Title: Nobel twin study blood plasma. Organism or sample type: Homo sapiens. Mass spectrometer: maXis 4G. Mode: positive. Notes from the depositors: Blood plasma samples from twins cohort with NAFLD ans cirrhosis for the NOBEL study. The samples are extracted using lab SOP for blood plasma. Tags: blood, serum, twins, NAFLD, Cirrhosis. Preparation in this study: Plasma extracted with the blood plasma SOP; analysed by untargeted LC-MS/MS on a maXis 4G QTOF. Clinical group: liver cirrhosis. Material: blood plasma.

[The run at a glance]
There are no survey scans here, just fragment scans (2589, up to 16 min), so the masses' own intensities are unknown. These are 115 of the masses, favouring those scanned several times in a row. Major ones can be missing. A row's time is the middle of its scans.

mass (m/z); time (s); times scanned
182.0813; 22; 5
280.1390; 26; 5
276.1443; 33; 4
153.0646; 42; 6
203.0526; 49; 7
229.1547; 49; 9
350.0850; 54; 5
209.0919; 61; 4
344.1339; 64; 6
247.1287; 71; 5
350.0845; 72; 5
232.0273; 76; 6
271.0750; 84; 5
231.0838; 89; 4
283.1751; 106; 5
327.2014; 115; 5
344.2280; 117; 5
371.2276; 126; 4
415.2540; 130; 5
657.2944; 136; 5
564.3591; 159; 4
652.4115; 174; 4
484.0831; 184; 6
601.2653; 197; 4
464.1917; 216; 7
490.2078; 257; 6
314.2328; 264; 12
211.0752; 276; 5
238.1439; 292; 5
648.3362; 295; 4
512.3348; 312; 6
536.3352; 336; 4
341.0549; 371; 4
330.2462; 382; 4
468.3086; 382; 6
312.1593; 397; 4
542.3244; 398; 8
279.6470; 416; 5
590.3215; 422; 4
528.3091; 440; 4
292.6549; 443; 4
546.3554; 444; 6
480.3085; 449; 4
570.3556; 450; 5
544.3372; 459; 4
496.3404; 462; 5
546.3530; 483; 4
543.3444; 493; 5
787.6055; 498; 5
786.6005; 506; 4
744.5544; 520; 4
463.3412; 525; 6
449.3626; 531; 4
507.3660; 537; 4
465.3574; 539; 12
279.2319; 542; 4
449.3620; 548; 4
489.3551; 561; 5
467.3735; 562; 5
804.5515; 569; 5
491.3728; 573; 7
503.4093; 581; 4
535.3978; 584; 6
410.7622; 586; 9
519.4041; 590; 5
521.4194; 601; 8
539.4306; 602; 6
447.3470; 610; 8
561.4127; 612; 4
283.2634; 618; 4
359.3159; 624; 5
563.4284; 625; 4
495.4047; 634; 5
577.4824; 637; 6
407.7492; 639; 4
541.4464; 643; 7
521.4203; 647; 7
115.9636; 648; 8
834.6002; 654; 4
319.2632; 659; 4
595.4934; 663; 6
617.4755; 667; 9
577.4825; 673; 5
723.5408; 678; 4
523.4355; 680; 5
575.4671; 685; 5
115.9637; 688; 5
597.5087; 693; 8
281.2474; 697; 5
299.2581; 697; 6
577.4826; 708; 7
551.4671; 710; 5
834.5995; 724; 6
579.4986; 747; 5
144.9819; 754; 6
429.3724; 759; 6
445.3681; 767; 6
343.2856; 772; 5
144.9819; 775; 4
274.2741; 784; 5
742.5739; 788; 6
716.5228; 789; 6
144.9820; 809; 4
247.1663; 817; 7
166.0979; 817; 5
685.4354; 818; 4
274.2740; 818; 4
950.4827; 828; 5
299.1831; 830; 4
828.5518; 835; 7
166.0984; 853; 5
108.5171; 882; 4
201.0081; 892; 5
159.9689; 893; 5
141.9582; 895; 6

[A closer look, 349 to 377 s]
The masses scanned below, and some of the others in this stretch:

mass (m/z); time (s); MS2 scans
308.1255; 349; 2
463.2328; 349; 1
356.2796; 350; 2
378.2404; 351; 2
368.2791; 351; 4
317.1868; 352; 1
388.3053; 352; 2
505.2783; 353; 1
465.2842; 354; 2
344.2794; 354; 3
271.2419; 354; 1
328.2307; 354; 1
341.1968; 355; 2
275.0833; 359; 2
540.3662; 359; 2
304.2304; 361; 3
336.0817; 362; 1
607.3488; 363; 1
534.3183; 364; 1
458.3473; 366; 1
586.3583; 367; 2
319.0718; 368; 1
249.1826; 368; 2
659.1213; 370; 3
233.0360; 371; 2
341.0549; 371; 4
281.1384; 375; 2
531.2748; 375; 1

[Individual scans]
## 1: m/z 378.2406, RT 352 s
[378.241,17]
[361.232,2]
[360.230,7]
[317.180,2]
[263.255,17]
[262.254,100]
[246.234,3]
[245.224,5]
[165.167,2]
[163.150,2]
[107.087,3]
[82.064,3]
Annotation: The ion is C18H37NO5P+. Much of the strong signal is not assigned to this ion.

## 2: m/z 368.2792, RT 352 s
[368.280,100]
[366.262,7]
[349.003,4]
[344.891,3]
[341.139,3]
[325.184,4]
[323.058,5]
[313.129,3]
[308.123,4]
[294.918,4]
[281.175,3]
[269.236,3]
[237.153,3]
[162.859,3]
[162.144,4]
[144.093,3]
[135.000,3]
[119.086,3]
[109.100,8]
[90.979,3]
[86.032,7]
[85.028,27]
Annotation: The ion is C21H38NO4+.

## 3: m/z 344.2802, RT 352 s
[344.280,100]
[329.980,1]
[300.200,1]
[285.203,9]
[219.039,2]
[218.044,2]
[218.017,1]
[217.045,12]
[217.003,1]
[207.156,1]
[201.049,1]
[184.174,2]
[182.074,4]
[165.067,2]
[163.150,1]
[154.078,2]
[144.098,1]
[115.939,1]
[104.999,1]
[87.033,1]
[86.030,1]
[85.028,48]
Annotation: Best ion formula, uncertain: C19H38NO4+. Confidence 0.86. Likely class: Fatty Acyls.
Annotated peaks: 85.028 C4H5O2+; 344.280 C19H38NO4+ (precursor)

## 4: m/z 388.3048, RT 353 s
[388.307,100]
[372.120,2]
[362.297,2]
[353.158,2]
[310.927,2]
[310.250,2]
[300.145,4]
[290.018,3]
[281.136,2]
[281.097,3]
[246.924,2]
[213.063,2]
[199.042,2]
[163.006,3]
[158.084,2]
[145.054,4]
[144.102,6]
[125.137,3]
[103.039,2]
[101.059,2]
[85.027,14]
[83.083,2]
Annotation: Fragments are those of a acylcarnitine. Mass fits CAR 14:0;O, C21H41NO5, as [M+H]+.
Annotated peaks: 85.027 C4H5O2+; 101.059 C5H9O2+; 103.039 C4H7O3+; 144.102 C7H14NO2+; 388.307 C21H42NO5+ (precursor)

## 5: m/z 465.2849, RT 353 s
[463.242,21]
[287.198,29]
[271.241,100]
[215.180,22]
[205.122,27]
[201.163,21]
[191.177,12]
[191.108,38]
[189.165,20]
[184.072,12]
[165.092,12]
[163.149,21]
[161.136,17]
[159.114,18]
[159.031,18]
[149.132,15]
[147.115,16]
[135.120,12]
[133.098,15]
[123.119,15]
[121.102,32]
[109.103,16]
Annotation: Ion C26H41O7+, likely [M+H]+ of C26H40O7; structure open.

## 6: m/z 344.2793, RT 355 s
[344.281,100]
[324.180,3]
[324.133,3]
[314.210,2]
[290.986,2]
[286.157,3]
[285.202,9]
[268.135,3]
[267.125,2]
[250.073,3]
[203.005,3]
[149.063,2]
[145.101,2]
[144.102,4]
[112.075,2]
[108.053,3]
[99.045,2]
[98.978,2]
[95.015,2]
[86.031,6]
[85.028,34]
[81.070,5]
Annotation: Low-mass fragments fit 144.102 C7H14NO2+, 112.075 C6H10NO+, 85.028 C4H5O2+, 81.070 C6H9+. Tentative formulas, best first: C19H38NO4+ 0.25. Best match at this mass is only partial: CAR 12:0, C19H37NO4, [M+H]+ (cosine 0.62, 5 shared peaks).

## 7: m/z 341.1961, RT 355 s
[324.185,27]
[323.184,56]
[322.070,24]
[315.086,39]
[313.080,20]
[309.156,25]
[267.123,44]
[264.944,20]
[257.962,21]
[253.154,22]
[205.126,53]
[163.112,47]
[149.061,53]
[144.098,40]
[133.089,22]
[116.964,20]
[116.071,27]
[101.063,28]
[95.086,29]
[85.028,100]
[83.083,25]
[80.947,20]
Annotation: Best ion formula, uncertain: C18H29O6+. A better scan would help confirm this. Much of the strong signal is not assigned to this ion.

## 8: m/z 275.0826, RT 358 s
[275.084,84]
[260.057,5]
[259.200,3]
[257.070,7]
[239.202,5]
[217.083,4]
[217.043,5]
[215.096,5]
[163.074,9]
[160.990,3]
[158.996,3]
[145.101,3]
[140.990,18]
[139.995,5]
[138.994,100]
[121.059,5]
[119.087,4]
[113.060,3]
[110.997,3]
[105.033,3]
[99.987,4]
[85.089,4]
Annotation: Tentative formulas, best first: C15H16O3P+ 0.63. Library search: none.

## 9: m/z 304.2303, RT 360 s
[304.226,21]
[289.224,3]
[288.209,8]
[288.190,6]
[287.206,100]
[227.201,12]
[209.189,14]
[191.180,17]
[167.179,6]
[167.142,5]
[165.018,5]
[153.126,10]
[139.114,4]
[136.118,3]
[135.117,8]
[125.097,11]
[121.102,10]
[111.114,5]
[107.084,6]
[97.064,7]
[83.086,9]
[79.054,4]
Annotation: Best ion formula, uncertain: C16H34NO2S+. A better scan would help confirm this.

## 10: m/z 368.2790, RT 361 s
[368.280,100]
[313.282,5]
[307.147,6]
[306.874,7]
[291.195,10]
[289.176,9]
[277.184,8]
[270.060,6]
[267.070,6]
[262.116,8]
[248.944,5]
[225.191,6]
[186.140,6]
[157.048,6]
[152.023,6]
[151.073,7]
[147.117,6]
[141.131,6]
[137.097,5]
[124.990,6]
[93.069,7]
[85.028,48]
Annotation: Best ion formula, uncertain: C21H38NO4+.

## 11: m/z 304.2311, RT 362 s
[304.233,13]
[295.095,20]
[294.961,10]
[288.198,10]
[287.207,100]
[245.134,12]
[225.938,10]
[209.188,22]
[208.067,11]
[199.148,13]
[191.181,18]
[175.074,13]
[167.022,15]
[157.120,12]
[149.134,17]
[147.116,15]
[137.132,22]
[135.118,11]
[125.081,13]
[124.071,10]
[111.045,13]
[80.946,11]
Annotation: Best ion formula, uncertain: C16H34NO2S+. A better scan would help confirm this.

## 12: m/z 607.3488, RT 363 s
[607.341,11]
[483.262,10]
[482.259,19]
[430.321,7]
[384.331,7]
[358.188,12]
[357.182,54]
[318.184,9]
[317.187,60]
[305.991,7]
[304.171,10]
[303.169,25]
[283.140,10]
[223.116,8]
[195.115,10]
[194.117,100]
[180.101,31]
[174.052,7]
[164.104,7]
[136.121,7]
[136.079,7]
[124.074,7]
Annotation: Ion C34H47N4O6+, likely [M+H]+ of C34H46N4O6; structure open. Confidence 0.91. Likely class: Tetrapyrroles and derivatives.
Annotated peaks: 180.101 C10H14NO2+; 194.117 C11H16NO2+; 223.116 C9H19O6+; 283.140 C12H19N4O4+; 303.169 C17H23N2O3+; 317.187 C21H23N3+•; 318.184 C22H24NO+; 357.182 C23H23N3O+•; 358.188 C20H26N2O4+•; 430.321 C29H40N3+; 483.262 C31H35N2O3+; 607.341 C34H47N4O6+ (precursor)

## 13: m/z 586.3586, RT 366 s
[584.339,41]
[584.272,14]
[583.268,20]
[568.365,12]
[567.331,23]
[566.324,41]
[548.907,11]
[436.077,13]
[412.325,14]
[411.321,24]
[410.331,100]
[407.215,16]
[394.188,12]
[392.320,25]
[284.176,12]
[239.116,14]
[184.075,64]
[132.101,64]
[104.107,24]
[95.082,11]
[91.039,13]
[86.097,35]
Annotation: Low-mass fragments fit 132.101 C6H14NO2+, 104.107 C5H14NO+, 91.039 C3H7O3+. Commonly read as 104.107 (choline), though other structures fit. Formula: undetermined. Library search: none.

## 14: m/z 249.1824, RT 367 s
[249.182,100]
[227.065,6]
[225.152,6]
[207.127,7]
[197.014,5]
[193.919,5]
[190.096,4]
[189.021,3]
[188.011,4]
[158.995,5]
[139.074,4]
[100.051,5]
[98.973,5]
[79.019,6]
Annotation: The ion is C14H26NaO2+. Another ion of the same compound would help confirm this.

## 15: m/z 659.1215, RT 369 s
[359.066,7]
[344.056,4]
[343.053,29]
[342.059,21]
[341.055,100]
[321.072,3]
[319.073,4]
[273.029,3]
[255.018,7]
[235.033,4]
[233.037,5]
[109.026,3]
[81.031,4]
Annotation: The ion is C34H30Cl2NaO8+. Confidence 1.00. Likely class: Benzene and substituted derivatives.

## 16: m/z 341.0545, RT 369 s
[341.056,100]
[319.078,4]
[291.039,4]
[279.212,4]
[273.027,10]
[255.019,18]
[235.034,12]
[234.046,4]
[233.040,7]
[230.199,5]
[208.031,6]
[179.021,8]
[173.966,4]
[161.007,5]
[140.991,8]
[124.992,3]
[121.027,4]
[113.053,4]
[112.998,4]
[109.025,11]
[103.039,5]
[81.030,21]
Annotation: Best ion formula, uncertain: C17H15ClNaO4+. A better scan would help confirm this.

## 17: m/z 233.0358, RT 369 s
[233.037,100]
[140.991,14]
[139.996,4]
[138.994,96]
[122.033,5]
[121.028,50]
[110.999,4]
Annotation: Ion C13H10ClO2+, likely [M+H]+ of C13H9ClO2; structure open. Confidence 0.98. Likely class: Benzene and substituted derivatives.
Annotated peaks: 121.028 C7H5O2+; 138.994 C7H4ClO+; 233.037 C13H10ClO2+ (precursor)

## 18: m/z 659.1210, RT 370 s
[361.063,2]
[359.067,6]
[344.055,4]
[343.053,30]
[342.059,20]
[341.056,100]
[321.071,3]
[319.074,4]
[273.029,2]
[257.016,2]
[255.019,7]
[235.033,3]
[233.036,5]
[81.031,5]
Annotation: The ion is C34H30Cl2NaO8+. Confidence 1.00. Likely class: Benzene and substituted derivatives.
Annotated peaks: 81.031 C3H6NaO+; 255.019 C9H13Cl2O4+

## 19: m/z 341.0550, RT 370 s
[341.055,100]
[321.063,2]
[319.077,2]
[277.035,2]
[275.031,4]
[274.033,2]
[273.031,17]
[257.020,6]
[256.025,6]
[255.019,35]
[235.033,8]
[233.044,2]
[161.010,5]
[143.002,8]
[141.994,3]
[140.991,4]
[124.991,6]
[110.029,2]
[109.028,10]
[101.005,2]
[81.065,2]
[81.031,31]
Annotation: [M+Na]+ of C17H15ClO4: Fenofibric acid, CC(C)(Oc1ccc(C(=O)c2ccc(Cl)cc2)cc1)C(=O)O, or an isomer much like it. Confidence 0.96. Likely class: Benzene and substituted derivatives.
Structure candidates for C17H15ClO4 [M+Na]+, most likely first: Fenofibric acid, CC(C)(Oc1ccc(C(=O)c2ccc(Cl)cc2)cc1)C(=O)O 50%; other 50%
Annotated peaks: 81.031 C3H6NaO+; 109.028 C6H5O2+; 255.019 C15H8ClO2+; 273.031 C15H10ClO3+; 341.055 C17H15ClNaO4+ (precursor)

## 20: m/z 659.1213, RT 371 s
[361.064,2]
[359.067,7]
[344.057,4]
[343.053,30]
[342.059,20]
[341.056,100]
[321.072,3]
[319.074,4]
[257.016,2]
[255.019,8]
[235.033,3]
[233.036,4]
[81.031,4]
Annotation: Comes out with scan 19, and together they fit one molecule, C17H15ClO4, as [M+Na]+ there and [2M+Na]+ here. That would make the ion C34H30Cl2NaO8+.

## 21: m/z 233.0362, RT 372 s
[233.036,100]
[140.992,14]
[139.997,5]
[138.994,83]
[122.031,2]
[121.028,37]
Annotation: Ion C13H10ClO2+, likely [M+H]+ of C13H9ClO2; structure open. Confidence 0.98. Likely class: Benzene and substituted derivatives.
Annotated peaks: 121.028 C7H5O2+; 138.994 C7H4ClO+; 233.036 C13H10ClO2+ (precursor)

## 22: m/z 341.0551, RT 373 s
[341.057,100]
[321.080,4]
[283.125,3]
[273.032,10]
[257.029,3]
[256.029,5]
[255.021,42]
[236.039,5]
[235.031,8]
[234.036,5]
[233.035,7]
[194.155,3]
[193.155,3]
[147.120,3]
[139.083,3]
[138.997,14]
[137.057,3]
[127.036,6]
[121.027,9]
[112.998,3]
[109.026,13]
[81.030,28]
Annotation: Formula: undetermined. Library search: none.

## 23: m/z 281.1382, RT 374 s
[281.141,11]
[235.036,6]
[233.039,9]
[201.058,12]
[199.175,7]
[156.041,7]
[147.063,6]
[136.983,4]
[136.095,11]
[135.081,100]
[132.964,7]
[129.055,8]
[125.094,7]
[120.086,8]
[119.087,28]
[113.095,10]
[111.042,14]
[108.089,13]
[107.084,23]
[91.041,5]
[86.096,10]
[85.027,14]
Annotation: Best ion formula, uncertain: C15H21O5+. A better scan would help confirm this. Confidence 0.88.
Annotated peaks: 85.027 C4H5O2+; 113.095 C7H13O+; 135.081 C9H11O+

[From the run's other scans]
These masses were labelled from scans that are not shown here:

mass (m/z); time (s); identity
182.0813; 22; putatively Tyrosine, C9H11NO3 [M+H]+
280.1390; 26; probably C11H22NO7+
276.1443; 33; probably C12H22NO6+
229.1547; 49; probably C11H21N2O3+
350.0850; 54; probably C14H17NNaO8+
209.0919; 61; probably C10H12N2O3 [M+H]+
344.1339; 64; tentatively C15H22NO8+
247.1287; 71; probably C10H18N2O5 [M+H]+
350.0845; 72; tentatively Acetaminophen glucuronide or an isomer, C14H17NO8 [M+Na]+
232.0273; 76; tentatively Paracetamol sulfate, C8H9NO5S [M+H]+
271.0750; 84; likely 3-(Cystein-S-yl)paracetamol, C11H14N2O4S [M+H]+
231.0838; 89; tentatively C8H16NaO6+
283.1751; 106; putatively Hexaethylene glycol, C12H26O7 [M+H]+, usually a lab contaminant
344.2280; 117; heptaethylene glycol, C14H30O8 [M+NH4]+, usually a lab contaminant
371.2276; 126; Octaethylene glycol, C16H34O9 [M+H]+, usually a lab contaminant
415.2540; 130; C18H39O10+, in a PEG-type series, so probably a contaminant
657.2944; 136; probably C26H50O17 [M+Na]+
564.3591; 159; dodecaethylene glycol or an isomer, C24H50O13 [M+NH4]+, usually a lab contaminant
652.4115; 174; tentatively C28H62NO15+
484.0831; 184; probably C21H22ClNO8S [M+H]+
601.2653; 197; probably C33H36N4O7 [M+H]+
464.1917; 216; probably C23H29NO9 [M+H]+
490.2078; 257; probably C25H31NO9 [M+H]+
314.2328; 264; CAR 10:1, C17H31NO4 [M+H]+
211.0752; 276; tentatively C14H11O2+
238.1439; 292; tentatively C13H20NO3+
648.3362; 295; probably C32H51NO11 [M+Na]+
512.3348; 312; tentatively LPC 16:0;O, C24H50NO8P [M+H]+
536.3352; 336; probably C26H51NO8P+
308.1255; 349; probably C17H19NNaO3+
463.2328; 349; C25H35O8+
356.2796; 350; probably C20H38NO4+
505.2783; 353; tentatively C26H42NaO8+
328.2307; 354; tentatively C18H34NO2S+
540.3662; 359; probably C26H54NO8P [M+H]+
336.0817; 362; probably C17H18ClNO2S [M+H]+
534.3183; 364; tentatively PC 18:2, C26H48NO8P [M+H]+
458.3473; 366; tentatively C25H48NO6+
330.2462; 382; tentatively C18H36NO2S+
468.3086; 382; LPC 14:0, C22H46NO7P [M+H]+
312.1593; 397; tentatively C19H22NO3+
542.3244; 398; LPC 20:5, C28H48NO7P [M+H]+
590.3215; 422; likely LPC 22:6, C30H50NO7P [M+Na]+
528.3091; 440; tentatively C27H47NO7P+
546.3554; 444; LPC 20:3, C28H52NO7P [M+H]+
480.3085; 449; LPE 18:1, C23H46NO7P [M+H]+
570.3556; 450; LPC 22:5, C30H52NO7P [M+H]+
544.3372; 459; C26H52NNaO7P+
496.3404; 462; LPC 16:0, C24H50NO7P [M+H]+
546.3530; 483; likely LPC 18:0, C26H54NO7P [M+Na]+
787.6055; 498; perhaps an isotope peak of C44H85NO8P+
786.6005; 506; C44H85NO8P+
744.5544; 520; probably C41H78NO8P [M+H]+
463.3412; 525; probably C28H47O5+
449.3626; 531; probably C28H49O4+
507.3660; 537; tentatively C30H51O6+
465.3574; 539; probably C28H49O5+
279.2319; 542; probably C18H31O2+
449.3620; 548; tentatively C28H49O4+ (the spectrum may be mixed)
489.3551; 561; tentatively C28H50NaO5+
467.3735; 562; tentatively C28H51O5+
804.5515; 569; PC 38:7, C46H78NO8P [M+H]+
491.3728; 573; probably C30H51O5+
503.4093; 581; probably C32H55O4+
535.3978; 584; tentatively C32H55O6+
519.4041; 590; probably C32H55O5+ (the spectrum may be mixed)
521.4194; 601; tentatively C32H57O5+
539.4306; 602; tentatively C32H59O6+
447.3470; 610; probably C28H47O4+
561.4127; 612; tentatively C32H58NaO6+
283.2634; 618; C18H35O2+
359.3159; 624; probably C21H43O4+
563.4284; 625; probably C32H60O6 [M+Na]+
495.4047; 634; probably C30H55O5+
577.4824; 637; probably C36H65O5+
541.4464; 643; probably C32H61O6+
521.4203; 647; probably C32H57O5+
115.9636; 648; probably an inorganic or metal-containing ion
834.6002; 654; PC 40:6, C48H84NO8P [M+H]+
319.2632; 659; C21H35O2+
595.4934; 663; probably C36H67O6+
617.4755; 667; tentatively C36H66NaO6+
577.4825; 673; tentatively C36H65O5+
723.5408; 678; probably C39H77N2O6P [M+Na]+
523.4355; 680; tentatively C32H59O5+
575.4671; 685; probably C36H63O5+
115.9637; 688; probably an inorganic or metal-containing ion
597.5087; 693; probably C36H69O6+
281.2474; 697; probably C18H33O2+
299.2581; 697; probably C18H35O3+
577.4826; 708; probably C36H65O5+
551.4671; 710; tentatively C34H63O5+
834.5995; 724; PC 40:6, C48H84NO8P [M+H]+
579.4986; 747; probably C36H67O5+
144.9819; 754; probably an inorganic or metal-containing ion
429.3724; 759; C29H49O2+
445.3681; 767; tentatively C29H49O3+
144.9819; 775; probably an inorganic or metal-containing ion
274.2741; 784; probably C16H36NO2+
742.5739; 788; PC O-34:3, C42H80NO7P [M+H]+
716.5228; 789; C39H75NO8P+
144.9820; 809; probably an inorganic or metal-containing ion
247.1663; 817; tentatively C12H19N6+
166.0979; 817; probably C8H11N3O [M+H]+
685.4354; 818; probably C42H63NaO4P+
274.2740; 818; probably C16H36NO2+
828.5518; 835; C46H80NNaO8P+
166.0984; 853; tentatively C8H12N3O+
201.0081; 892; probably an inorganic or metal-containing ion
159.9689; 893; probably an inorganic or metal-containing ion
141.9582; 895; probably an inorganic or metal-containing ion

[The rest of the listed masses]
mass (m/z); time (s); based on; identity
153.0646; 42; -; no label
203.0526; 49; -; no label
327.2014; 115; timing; probably [M+H]+ of the molecule that gives 344.2280 (heptaethylene glycol), usually a lab contaminant
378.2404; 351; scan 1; probably C18H37NO5P+ (the spectrum may be mixed)
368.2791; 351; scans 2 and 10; probably C21H38NO4+
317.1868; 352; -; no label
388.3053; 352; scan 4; CAR 14:0;O, C21H41NO5 [M+H]+
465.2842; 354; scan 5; probably C26H40O7 [M+H]+
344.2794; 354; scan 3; tentatively C19H38NO4+
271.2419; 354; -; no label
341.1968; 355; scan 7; tentatively C18H29O6+ (the spectrum may be mixed)
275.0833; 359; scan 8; no label
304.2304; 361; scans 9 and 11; tentatively C16H34NO2S+
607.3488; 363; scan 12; probably C34H46N4O6 [M+H]+
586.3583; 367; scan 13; no label
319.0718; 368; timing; probably [M+H]+ of the molecule that gives 341.0549 (Fenofibric acid or an isomer)
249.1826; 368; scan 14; probably C14H26NaO2+
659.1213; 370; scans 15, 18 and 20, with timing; probably [2M+Na]+ of the molecule that gives 341.0549 (Fenofibric acid or an isomer)
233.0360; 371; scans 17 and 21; probably C13H9ClO2 [M+H]+
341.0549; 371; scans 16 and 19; Fenofibric acid or an isomer, C17H15ClO4 [M+Na]+
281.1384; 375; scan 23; tentatively C15H21O5+
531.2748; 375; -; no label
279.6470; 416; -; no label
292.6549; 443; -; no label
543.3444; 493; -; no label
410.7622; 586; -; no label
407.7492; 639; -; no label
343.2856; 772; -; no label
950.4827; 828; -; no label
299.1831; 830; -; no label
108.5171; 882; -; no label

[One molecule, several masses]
- At 117 s, 2 masses probably come from one molecule, heptaethylene glycol (C14H30O8), usually a lab contaminant: 344.2280 [M+NH4]+ and 327.2014 [M+H]+.
- At 371 s, 3 masses probably come from one molecule, Fenofibric acid or an isomer (C17H15ClO4): 341.0549 [M+Na]+, 319.0718 [M+H]+ and 659.1213 [2M+Na]+.